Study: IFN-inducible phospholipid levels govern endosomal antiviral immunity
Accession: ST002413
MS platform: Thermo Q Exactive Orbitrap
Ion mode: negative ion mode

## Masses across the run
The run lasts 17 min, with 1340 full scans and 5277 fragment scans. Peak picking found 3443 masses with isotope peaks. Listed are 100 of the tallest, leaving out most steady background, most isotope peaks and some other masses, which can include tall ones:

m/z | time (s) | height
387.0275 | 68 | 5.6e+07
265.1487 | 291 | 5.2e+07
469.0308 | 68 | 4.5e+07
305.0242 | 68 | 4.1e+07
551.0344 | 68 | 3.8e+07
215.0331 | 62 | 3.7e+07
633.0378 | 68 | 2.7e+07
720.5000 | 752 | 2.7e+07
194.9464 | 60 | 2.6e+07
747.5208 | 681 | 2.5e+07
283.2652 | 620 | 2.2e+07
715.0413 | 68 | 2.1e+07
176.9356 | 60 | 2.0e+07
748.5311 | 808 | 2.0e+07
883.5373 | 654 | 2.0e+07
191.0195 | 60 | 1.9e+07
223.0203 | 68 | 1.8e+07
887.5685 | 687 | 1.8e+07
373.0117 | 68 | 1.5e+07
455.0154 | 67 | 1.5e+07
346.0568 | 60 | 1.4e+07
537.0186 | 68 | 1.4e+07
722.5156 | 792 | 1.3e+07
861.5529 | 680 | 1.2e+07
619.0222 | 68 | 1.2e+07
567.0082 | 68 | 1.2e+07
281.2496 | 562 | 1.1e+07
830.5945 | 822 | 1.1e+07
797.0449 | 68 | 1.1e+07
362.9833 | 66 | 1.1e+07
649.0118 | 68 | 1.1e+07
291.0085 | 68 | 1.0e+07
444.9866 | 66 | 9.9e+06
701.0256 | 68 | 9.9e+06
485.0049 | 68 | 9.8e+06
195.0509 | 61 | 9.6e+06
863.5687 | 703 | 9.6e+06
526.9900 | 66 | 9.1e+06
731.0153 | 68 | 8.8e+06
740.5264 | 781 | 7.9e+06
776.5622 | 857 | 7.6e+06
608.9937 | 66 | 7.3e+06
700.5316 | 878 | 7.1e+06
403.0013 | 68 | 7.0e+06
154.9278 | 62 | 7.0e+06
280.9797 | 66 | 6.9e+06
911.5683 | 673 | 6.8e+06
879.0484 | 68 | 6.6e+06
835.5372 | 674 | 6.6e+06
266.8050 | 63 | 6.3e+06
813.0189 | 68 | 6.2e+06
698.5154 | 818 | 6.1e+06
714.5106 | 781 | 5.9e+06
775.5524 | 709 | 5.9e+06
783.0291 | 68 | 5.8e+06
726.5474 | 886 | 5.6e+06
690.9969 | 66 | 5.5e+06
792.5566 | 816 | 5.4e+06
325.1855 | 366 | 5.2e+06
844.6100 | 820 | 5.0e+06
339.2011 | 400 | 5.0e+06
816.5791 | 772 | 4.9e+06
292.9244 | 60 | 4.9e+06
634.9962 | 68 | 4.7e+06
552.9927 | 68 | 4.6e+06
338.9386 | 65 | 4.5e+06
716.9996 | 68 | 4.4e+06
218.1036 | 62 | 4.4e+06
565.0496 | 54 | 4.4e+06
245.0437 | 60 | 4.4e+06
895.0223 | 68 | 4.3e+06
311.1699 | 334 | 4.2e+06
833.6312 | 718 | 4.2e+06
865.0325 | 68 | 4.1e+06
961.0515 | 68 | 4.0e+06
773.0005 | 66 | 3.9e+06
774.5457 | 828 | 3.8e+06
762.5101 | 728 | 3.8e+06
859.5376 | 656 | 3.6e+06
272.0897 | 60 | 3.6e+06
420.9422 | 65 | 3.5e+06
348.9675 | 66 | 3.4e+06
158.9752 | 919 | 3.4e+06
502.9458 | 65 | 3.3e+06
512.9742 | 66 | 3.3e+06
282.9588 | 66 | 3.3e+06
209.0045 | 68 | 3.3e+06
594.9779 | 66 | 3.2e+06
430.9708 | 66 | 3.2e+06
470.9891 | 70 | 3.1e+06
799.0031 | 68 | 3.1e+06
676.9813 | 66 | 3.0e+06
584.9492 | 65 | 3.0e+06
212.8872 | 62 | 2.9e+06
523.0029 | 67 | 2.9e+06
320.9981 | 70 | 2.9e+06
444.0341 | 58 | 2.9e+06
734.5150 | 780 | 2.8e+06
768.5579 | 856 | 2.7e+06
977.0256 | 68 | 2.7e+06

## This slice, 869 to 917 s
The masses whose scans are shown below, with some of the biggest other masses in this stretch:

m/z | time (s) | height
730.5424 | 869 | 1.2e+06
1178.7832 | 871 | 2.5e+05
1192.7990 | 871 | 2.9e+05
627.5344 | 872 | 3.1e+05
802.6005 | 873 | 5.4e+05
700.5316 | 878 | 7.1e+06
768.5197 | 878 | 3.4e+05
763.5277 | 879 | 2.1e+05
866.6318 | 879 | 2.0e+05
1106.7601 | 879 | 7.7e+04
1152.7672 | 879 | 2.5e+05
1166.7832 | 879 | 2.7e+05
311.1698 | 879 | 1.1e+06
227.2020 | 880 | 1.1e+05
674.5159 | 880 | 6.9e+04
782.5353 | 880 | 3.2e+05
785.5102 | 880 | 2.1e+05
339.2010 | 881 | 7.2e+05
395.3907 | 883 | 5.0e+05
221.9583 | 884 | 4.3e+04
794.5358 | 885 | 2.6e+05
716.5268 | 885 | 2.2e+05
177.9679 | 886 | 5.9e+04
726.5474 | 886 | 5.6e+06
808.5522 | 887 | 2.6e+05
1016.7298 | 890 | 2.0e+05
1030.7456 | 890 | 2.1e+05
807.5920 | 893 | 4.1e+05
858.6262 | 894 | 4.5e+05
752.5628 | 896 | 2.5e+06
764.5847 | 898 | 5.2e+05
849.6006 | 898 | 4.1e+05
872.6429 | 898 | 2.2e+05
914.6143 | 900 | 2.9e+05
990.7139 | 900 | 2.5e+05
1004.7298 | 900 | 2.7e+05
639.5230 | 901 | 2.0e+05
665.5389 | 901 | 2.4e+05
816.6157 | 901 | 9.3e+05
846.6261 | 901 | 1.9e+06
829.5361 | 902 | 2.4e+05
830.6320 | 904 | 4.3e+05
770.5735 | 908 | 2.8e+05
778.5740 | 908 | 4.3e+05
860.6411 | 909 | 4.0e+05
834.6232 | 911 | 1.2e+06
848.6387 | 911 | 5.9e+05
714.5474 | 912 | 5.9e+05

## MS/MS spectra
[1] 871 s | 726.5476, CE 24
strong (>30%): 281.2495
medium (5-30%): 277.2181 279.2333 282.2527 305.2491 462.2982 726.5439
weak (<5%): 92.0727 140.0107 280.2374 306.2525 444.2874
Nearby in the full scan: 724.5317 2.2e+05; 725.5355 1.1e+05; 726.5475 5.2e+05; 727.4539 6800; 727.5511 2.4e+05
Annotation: Lipid PE O-36:3 (C41H78NO7P, [M-H]-); chains and positions are not fixed.
Peak formulas, by exact mass: 277.2181: C18H29O2-; 279.2333: C18H31O2-; 281.2495: C18H33O2-; 305.2491: C20H33O2-; 726.5439: precursor

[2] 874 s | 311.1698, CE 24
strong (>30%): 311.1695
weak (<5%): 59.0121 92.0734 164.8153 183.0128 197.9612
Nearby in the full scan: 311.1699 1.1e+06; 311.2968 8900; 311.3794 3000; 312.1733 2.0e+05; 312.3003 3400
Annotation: Ion C17H27O3S-, likely [M-H]- of C17H28O3S; structure open.

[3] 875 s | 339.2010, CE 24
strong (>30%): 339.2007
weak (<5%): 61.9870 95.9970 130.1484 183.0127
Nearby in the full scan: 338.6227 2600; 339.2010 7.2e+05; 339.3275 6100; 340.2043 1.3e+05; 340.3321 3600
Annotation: Best ion formula, uncertain: C19H31O3S-. A better scan would help confirm this.

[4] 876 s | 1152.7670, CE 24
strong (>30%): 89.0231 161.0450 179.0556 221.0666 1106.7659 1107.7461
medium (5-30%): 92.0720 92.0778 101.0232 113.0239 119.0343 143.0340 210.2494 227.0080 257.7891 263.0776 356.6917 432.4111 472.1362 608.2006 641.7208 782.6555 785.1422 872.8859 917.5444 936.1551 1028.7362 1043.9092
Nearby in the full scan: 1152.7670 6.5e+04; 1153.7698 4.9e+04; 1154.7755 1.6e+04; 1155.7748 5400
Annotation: Best ion formula, uncertain: C59H110NO20-. A better scan would help confirm this.

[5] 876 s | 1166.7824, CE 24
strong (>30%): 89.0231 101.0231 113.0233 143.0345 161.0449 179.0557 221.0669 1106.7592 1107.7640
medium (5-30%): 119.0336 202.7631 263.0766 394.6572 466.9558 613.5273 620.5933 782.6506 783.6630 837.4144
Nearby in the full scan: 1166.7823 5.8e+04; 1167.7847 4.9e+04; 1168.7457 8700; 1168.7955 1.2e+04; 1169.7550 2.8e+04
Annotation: The ion is C60H112NO20-.
Peak formulas, by exact mass: 143.0345: C6H7O4-; 161.0449: C6H9O5-; 179.0557: C6H11O6-; 221.0669: C8H13O7-; 1106.7592: C58H108NO18- (C2H4O2 lost); 1107.7640: C58H109NO18-•

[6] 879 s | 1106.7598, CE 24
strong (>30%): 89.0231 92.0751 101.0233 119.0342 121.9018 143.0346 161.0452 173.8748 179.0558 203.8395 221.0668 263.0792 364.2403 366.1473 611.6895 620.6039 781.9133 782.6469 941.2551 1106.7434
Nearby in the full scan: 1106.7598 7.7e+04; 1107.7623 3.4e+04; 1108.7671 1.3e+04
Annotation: Elutes with scan 5, and the two masses fit one molecule, C58H109NO18, as [M+CH3COO]- there and [M-H]- here. The ion is then C58H108NO18-.

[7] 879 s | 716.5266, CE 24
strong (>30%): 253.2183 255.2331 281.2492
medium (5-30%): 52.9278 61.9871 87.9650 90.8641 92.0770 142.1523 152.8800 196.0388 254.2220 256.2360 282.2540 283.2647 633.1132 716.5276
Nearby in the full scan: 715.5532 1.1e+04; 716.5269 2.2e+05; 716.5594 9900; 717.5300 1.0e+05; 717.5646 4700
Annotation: PE 34:1, C39H76NO8P, [M-H]-; phosphatidylethanolamine by its class-specific fragments.
Peak formulas, by exact mass: 196.0388: C5H11NO5P-; 253.2183: C16H29O2-; 255.2331: C16H31O2-; 281.2492: C18H33O2-; 283.2647: C18H35O2-; 716.5276: precursor

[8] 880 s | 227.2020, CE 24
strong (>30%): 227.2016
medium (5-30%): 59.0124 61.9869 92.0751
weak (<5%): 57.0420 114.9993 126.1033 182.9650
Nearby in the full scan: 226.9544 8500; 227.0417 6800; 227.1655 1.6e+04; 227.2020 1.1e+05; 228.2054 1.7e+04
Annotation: The ion is C14H27O2-. Possibly formed in the source.

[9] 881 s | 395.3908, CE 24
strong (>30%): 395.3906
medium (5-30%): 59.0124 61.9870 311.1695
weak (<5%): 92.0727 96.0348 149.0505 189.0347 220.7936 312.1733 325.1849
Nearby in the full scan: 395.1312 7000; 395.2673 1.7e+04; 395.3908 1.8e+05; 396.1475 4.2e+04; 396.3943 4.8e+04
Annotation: The ion is C26H51O2-.

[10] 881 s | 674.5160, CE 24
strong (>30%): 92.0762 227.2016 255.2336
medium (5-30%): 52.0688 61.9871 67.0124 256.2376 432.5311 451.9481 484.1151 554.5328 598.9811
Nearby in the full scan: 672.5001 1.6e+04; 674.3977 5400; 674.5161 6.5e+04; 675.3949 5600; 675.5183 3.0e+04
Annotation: The ion is C37H73NO7P-. Class: Glycerophospholipids.
Peak formulas, by exact mass: 227.2016: C14H27O2-; 255.2336: C16H31O2-

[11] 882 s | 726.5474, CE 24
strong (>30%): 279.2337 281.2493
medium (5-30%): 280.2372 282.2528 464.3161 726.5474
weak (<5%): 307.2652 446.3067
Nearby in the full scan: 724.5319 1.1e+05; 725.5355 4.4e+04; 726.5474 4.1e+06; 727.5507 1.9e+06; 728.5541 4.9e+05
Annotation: Ion C41H77NO7P-, likely [M-H]- of C41H78NO7P; structure open. Class: Glycerophospholipids.
Peak formulas, by exact mass: 279.2337: C18H31O2-; 281.2493: C18H33O2-; 464.3161: C23H47NO6P-; 726.5474: precursor

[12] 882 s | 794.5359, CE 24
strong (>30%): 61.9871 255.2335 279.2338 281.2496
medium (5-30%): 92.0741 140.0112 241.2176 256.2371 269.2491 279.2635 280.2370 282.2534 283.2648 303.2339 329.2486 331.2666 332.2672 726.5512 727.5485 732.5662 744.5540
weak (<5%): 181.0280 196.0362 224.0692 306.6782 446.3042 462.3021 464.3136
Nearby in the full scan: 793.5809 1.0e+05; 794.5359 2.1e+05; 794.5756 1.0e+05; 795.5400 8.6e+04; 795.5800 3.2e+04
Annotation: Elutes with scan 1, and the two masses fit one molecule, C41H78NO7P, as [M-H]- there and [M-H+HCOONa]- here. So this ion is probably C42H78NNaO9P-.
Peak formulas, by exact mass: 241.2176: C15H29O2-; 255.2335: C16H31O2-; 269.2491: C17H33O2-; 279.2338: C18H31O2-; 281.2496: C18H33O2-; 283.2648: C18H35O2-; 303.2339: C20H31O2-; 329.2486: C22H33O2-; 446.3042: C23H45NO5P-; 464.3136: C21H48NNaO6P-

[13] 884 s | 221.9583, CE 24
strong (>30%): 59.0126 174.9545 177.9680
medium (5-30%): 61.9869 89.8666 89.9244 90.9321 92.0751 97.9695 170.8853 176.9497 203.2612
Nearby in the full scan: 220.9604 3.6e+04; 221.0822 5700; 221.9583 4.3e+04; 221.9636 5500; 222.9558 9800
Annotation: Reads as inorganic or metal-containing ion.

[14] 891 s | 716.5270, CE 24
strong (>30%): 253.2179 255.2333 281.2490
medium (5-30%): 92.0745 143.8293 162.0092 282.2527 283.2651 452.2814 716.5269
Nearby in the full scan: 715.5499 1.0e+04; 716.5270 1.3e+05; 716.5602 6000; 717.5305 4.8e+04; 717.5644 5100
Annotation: [M-H]- of C39H76NO8P. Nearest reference: PE 34:1; the fit is partial. Belongs to phosphatidylethanolamine.
Peak formulas, by exact mass: 253.2179: C16H29O2-; 255.2333: C16H31O2-; 281.2490: C18H33O2-; 283.2651: C18H35O2-; 716.5269: precursor

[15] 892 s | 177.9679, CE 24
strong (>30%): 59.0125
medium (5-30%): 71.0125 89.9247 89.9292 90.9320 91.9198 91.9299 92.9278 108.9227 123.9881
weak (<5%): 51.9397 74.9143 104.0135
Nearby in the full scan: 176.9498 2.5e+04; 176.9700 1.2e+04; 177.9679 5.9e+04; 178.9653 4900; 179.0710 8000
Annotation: Reads as inorganic or metal-containing ion.

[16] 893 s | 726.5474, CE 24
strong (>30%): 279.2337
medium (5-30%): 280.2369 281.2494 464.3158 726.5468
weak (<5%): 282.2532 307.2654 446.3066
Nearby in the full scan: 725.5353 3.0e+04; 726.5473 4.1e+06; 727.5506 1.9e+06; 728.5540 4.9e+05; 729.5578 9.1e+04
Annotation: Ion C41H77NO7P-, likely [M-H]- of C41H78NO7P; structure open. Class: Glycerophospholipids.
Peak formulas, by exact mass: 279.2337: C18H31O2-; 281.2494: C18H33O2-; 464.3158: C23H47NO6P-; 726.5468: precursor

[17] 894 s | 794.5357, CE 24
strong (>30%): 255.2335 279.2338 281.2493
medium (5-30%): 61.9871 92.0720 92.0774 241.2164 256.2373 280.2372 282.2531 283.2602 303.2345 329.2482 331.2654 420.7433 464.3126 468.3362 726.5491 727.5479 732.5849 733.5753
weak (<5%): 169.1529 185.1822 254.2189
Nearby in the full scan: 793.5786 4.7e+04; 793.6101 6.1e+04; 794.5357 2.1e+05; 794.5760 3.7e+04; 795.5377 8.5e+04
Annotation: This mass peaks at the same time as that of scan 1, and the two masses fit one molecule, C41H78NO7P, as [M-H]- there and [M-H+HCOONa]- here. That would make the ion C42H78NNaO9P-.
Peak formulas, by exact mass: 92.0720: C3H10NO2-; 255.2335: C16H31O2-; 279.2338: C18H31O2-; 281.2493: C18H33O2-; 303.2345: C20H31O2-; 331.2654: C22H35O2-; 464.3126: C21H48NNaO6P-

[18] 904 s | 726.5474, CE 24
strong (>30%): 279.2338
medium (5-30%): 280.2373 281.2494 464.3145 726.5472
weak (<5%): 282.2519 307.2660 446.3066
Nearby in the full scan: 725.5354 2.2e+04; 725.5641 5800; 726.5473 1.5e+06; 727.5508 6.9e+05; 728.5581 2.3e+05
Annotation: The ion is C41H77NO7P-. Class: Glycerophospholipids.
Peak formulas, by exact mass: 279.2338: C18H31O2-; 281.2494: C18H33O2-; 464.3145: C23H47NO6P-; 726.5472: precursor

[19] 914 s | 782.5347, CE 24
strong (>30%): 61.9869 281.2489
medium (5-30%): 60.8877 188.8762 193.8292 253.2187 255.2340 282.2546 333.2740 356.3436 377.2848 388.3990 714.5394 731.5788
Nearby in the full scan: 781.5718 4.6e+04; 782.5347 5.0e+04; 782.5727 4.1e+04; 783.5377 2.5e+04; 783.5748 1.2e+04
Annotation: Best ion formula, uncertain: C41H78NNaO9P-. This ion alone may not settle the call.

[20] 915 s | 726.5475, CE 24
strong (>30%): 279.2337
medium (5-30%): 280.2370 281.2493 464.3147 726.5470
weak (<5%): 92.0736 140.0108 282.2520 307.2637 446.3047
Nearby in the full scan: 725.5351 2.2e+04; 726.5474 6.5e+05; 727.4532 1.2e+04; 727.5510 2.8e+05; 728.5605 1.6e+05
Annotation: Ion C41H77NO7P-, likely [M-H]- of C41H78NO7P; structure open. Class: Glycerophospholipids.
Peak formulas, by exact mass: 279.2337: C18H31O2-; 281.2493: C18H33O2-; 464.3147: C23H47NO6P-; 726.5470: precursor

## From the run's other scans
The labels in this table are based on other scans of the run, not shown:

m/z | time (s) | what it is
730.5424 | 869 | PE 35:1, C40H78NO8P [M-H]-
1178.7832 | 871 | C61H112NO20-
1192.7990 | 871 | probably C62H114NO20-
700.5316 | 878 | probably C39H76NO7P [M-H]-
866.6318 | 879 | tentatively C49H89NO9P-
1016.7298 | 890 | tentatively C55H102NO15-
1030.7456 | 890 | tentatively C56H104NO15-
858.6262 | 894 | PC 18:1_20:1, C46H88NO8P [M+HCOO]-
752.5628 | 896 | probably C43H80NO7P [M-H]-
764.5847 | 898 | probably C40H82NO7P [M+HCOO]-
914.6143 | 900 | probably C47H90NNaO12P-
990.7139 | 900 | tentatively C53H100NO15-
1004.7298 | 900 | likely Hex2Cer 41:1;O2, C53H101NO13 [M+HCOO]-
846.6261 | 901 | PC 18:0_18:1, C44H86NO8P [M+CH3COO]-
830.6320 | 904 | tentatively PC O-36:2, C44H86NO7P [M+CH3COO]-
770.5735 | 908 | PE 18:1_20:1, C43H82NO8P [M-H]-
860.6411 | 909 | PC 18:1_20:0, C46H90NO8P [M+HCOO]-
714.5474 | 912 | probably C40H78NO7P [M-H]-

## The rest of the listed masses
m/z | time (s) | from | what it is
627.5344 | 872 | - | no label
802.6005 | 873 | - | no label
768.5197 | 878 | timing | probably [M-H+HCOONa]- of the molecule that gives 700.5316 (C39H76NO7P)
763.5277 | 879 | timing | probably [M+NO3]- of the molecule that gives 700.5316 (C39H76NO7P)
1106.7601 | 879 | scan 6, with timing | probably [M-H]- of the molecule that gives 1166.7832 (C58H109NO18)
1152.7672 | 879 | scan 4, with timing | probably [M+HCOO]- of the molecule that gives 1166.7832 (C58H109NO18)
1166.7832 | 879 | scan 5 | C60H112NO20-, which with 1106.7601 and 1152.7672 fits [M+CH3COO]- of C58H109NO18
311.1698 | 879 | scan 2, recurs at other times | probably C17H28O3S [M-H]- (perhaps background, or a peak's tail)
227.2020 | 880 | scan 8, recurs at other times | probably C14H27O2- (perhaps background, or a peak's tail)
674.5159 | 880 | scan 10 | C37H73NO7P-
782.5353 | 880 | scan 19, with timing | probably [M-H+CH3COONa]- of the molecule that gives 700.5316 (C39H76NO7P)
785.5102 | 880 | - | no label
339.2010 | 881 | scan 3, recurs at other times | tentatively C19H31O3S- (perhaps background, or a peak's tail)
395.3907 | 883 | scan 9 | probably C26H51O2-
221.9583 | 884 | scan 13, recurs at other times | probably an inorganic or metal-containing ion (perhaps background, or a peak's tail)
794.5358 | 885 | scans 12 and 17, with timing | probably [M-H+HCOONa]- of the molecule that gives 726.5474 (PE O-36:3)
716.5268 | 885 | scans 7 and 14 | PE 34:1, C39H76NO8P [M-H]-
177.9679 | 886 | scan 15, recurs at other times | probably an inorganic or metal-containing ion (perhaps background, or a peak's tail)
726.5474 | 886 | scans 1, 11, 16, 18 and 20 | PE O-36:3, C41H78NO7P [M-H]-
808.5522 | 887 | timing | probably [M-H+CH3COONa]- of the molecule that gives 726.5474 (PE O-36:3)
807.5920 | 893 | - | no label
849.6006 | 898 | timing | probably [M+NO3]- of the molecule that gives 846.6261 (PC 18:0_18:1)
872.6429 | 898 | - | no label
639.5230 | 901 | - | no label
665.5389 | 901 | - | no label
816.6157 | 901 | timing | probably [M+HCOO]- of the molecule that gives 830.6320 (tentatively PC O-36:2)
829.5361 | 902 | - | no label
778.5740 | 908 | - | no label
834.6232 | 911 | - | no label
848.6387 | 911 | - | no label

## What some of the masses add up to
- At 878 s, 4 masses probably come from one molecule, C39H76NO7P: 700.5316 [M-H]-, 763.5277 [M+NO3]-, 768.5197 [M-H+HCOONa]- and 782.5353 [M-H+CH3COONa]-.
- At 879 s, 3 masses probably come from one molecule, C58H109NO18: 1166.7832 [M+CH3COO]-, 1106.7601 [M-H]- and 1152.7672 [M+HCOO]-.
- At 886 s, 3 masses probably come from one molecule, PE O-36:3 (C41H78NO7P): 726.5474 [M-H]-, 794.5358 [M-H+HCOONa]- and 808.5522 [M-H+CH3COONa]-.
- At 901 s, 2 masses probably come from one molecule, PC 18:0_18:1 (C44H86NO8P): 846.6261 [M+CH3COO]- and 849.6006 [M+NO3]-.
- At 904 s, 2 masses probably come from one molecule, tentatively PC O-36:2 (C44H86NO7P): 830.6320 [M+CH3COO]- and 816.6157 [M+HCOO]-.